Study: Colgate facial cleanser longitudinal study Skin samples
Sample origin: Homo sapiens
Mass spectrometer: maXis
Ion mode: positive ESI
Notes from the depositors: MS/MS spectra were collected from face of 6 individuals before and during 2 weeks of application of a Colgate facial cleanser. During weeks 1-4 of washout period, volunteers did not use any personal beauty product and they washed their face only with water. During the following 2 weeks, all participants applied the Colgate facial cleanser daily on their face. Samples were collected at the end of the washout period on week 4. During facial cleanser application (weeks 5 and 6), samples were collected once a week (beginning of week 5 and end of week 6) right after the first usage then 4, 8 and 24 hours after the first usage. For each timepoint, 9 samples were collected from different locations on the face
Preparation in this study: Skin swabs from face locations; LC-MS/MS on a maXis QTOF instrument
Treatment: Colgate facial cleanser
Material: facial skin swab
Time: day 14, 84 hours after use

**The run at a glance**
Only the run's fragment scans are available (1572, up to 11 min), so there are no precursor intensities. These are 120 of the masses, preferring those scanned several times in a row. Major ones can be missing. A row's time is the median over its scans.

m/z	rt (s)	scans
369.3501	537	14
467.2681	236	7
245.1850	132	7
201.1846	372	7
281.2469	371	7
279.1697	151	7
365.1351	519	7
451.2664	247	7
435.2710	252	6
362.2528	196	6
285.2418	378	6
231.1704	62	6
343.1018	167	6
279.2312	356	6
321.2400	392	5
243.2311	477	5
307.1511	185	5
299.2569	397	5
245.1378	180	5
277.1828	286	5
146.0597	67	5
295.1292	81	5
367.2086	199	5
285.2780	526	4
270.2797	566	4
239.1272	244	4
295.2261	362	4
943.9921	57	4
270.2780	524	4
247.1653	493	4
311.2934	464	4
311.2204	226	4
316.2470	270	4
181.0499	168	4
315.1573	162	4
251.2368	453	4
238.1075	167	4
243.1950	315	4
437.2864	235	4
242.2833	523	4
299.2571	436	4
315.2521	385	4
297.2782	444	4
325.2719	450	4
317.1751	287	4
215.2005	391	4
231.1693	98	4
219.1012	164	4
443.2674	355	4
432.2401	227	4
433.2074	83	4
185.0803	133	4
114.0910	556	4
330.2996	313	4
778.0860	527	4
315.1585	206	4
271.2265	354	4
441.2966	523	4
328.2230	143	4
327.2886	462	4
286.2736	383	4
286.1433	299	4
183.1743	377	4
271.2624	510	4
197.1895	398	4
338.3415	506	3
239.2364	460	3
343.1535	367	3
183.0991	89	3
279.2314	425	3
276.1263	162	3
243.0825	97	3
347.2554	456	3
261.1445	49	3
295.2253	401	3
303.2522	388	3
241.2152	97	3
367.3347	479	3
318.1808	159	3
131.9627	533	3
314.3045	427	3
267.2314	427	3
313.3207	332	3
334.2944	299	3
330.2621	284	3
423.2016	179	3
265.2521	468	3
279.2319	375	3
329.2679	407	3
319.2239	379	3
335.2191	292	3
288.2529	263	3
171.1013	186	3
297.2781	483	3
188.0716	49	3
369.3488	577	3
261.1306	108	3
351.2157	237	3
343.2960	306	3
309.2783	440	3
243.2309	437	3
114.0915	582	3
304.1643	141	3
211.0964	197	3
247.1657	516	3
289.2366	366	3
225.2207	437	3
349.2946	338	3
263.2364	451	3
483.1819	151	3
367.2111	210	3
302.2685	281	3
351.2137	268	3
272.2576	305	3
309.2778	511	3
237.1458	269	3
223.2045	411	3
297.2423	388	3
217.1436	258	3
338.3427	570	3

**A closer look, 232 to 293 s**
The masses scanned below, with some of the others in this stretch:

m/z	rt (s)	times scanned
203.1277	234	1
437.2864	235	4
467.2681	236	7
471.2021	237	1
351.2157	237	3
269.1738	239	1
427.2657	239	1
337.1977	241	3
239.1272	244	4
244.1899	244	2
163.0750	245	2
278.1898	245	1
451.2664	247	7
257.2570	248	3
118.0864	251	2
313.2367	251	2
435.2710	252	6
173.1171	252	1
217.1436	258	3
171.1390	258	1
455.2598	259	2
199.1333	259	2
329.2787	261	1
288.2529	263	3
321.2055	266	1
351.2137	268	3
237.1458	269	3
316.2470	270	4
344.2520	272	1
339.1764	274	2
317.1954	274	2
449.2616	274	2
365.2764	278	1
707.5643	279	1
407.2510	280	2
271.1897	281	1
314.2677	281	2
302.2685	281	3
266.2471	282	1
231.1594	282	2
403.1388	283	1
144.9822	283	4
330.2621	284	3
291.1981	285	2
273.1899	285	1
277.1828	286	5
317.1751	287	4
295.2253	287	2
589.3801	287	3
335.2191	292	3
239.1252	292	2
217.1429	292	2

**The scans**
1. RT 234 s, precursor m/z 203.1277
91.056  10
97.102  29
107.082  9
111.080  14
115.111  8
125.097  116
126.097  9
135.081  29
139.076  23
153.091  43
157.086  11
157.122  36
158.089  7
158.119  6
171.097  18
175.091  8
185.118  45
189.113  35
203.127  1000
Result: Ion formula C10H19O4+; adduct and structure open.
Peak formulas, by exact mass: 97.102: C7H13+ (loss of C3H6O4); 111.080: C7H11O+ (loss of C3H8O3); 115.111: C7H15O+ (loss of C3H4O3); 125.097: C8H13O+ (loss of C2H6O3); 135.081: C9H11O+; 139.076: C8H11O2+; 153.091: C9H13O2+; 157.086: C8H13O3+ (loss of C2H6O); 157.122: C9H17O2+ (loss of CH2O2); 185.118: C10H17O3+ (loss of H2O); 189.113: C9H17O4+ (loss of CH2); 203.127: C10H19O4+ precursor

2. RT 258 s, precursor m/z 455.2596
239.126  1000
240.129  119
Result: Ion formula C22H40NaO8+; adduct and structure open.

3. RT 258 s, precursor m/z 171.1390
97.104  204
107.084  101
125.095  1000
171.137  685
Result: Ion C10H19O2+, likely [M+H]+ of C10H18O2; structure open.
Peak formulas, by exact mass: 125.095: C8H13O+ (loss of C2H6O); 171.137: C10H19O2+ precursor

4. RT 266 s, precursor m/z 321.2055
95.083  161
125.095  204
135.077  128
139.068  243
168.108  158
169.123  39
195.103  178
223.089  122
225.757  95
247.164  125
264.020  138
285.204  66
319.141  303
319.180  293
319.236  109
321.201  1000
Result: Ion formula probably C17H30NaO4+. This ion alone may not settle the call.

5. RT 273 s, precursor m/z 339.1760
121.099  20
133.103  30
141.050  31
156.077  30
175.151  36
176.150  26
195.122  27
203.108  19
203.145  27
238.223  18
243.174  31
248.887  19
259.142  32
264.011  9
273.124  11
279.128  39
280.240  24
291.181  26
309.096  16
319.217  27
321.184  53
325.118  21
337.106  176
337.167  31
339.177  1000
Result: Ion formula C16H28NaO6+; adduct and structure open. This ion alone may not settle the call.

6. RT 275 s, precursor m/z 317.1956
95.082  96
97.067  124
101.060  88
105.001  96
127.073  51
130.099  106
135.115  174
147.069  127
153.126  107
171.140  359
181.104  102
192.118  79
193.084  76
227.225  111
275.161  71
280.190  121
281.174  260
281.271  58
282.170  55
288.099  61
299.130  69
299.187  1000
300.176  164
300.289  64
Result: Ion formula probably C16H29O6+. A better scan would help confirm this.

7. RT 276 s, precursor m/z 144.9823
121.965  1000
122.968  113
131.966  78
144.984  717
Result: Reads as inorganic or metal-containing ion.

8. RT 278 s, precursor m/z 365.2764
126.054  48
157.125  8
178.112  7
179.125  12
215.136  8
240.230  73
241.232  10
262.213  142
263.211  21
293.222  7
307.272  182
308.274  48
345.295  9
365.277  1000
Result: Tentatively Lauramidopropyl betaine, CCCCCCCCCCCC(=O)NCCC[N+](C)(C)CC(=O)[O-] or a related isomer (C19H38N2O3, [M+Na]+). A better scan would help confirm this.
Peak formulas, by exact mass: 126.054: C6H8NO2+; 215.136: C8H20N2NaO3+ (loss of C11H18); 262.213: C15H29NNaO+ (loss of C4H9NO2); 365.277: C19H38N2NaO3+ precursor

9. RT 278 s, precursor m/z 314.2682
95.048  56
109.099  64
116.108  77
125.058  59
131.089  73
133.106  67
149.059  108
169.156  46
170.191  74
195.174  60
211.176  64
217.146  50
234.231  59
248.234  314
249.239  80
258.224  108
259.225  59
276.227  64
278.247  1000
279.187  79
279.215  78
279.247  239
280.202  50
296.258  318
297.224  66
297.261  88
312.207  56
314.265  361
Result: Ion formula C18H36NO3+; adduct and structure open. A better scan would help confirm this.
Peak formulas, by exact mass: 95.048: C6H7O+; 116.108: C6H14NO+ (loss of C12H22O2); 170.191: C11H24N+ (loss of C7H12O3); 195.174: C13H23O+ (loss of C5H13NO2); 259.225: C15H31O3+ (loss of C3H5N); 278.247: C18H32NO+ (loss of 2 H2O); 296.258: C18H34NO2+ (loss of H2O)

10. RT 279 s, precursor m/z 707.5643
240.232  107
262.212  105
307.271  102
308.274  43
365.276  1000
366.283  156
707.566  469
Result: Elutes with scan 8, and the two masses fit one molecule, C19H38N2O3, as [M+Na]+ there and [2M+Na]+ here. The ion is then C38H76N4NaO6+.
Peak formulas, by exact mass: 240.232: C15H30NO+; 707.566: C38H76N4NaO6+ precursor

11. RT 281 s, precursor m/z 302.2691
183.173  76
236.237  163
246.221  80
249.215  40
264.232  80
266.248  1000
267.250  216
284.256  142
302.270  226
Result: Tentatively the lipid SPB 17:1;O3 (C17H35NO3, [M+H]+).
Peak formulas, by exact mass: 183.173: C12H23O+ (loss of C5H13NO2); 236.237: C16H30N+; 266.248: C17H32NO+ (loss of 2 H2O); 284.256: C17H34NO2+ (loss of H2O); 302.270: C17H36NO3+ precursor

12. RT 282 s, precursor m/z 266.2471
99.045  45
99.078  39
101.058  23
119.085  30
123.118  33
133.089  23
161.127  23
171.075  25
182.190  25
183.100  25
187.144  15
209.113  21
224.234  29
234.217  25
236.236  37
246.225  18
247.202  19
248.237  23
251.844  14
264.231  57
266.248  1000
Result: Ion formula probably C17H32NO+.

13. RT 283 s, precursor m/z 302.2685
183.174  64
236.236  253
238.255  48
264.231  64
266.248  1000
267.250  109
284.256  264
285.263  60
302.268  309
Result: Tentatively the lipid SPB 17:1;O3 (C17H35NO3, [M+H]+).
Peak formulas, by exact mass: 183.174: C12H23O+ (loss of C5H13NO2); 236.236: C16H30N+; 238.255: C16H32N+ (loss of CH2O2 + H2O); 266.248: C17H32NO+ (loss of 2 H2O); 284.256: C17H34NO2+ (loss of H2O); 302.268: C17H36NO3+ precursor

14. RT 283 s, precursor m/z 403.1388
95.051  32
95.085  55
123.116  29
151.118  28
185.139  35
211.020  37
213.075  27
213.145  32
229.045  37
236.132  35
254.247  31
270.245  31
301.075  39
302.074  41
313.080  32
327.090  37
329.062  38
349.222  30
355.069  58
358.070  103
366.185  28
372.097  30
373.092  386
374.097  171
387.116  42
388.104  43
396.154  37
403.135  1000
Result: Tentatively Nobiletin, COc1ccc(-c2cc(=O)c3c(OC)c(OC)c(OC)c(OC)c3o2)cc1OC or a related isomer (C21H22O8, [M+H]+). Class: Flavonoids.
Peak formulas, by exact mass: 95.085: C7H11+; 123.116: C9H15+; 213.075: C10H13O5+ (loss of C11H10O3); 373.092: C19H17O8+ (loss of C2H6); 403.135: C21H23O8+ precursor
Candidates for C21H22O8 [M+H]+, with the chance of each: 0.34 Nobiletin, COc1ccc(-c2cc(=O)c3c(OC)c(OC)c(OC)c(OC)c3o2)cc1OC; 0.07 COc1ccc(OC)c(-c2cc(=O)c3c(OC)c(OC)c(OC)c(OC)c3o2)c1; 0.59 other

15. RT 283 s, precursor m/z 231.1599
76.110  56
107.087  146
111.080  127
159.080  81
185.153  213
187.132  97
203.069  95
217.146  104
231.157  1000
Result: Ion formula C12H23O4+; adduct and structure open. A better scan would help confirm this.

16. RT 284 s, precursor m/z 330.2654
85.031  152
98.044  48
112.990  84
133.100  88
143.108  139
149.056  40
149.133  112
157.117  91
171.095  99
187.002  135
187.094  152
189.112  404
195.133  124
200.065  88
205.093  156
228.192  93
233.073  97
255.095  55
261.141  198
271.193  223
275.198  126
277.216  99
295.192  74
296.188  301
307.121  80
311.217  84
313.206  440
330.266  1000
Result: Ion formula probably C18H36NO4+. A better scan would help confirm this.

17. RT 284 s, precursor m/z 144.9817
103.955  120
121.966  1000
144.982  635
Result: Ion formula probably C5H2N2NaS+. A better scan would help confirm this. Much of the strong signal is not assigned to this ion.

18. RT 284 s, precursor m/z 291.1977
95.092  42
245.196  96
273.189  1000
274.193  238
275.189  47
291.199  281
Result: Neutral losses: H2O to 273.189. Ranked ion formulas (unconfirmed): C15H31O3S+ 0.10. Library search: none.

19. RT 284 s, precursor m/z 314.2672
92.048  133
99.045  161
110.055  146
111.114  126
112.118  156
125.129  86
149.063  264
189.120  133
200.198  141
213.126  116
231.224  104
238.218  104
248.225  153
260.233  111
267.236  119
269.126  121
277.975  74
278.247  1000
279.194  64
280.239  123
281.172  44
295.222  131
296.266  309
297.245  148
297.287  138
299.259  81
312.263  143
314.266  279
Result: Ion formula probably C18H36NO3+.

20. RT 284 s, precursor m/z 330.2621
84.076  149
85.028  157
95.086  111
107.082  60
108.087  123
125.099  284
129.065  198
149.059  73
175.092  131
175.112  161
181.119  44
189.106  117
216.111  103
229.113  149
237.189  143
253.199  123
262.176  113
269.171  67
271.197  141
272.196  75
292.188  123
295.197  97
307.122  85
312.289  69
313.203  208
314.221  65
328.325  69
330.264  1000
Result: Ion formula probably C18H36NO4+. A better scan would help confirm this. Much of the strong signal is not assigned to this ion.

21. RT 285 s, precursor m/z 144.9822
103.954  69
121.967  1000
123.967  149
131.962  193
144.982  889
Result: Reads as inorganic or metal-containing ion.

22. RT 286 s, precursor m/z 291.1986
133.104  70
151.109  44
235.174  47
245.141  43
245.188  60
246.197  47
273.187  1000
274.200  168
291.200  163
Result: Ranked ion formulas (unconfirmed): C15H31O3S+ 0.56. Top candidate: [M+H]+ of C15H30O3S. Assuming C15H31O3S+: fragments: 273.187 C15H29O2S+, 235.174 C12H27O2S+, 133.104 C7H17S+. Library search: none.

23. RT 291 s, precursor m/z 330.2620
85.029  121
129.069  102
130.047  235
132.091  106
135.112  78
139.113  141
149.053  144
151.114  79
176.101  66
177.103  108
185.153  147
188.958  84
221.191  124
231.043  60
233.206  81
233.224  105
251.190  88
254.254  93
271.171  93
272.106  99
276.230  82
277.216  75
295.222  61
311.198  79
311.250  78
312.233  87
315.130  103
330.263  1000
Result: Ion formula probably C18H36NO4+. A better scan would help confirm this.

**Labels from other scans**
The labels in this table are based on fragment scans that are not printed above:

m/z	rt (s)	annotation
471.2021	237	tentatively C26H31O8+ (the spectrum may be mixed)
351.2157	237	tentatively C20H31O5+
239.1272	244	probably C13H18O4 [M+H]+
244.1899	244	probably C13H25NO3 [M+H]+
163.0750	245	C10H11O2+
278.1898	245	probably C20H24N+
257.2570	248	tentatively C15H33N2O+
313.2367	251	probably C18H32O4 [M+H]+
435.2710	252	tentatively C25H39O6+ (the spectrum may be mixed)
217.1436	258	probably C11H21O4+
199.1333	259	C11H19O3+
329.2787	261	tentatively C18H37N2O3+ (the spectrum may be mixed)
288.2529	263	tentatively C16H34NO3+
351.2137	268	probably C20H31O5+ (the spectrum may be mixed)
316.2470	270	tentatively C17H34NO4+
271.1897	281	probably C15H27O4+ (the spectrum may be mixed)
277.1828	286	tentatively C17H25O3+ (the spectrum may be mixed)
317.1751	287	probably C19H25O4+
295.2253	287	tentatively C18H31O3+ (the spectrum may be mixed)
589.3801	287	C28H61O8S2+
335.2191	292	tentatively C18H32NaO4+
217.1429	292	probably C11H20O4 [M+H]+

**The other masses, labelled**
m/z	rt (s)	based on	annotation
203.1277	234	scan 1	C10H19O4+
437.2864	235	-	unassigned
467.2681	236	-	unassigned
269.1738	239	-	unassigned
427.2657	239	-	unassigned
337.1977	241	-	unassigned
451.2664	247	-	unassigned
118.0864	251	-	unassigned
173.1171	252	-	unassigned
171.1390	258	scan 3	probably C10H18O2 [M+H]+
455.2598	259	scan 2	C22H40NaO8+
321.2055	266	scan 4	tentatively C17H30NaO4+
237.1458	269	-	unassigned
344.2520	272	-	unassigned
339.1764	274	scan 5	probably C16H28NaO6+
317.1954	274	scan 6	tentatively C16H29O6+
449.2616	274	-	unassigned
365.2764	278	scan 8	tentatively Lauramidopropyl betaine or an isomer, C19H38N2O3 [M+Na]+, usually a lab contaminant
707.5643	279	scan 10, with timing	probably [2M+Na]+ of the molecule that gives 365.2764 (tentatively Lauramidopropyl betaine or an isomer), usually a lab contaminant
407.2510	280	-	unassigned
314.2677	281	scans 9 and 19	probably C18H36NO3+
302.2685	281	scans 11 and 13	tentatively SPB 17:1;O3, C17H35NO3 [M+H]+
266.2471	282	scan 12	tentatively C17H32NO+
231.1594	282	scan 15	probably C12H23O4+
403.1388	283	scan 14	tentatively Nobiletin or an isomer, C21H22O8 [M+H]+
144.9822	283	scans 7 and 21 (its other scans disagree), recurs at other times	probably an inorganic or metal-containing ion (perhaps background, or a peak's tail)
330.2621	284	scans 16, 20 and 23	tentatively C18H36NO4+
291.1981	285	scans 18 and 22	unassigned
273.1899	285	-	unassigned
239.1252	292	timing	probably [M+Na]+ of the molecule that gives 217.1429 (C11H20O4)

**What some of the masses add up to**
- At 278 s, 2 masses probably come from one molecule, tentatively Lauramidopropyl betaine or an isomer (C19H38N2O3), usually a lab contaminant: 365.2764 [M+Na]+ and 707.5643 [2M+Na]+.
- At 292 s, 2 masses probably come from one molecule, C11H20O4: 217.1429 [M+H]+ and 239.1252 [M+Na]+.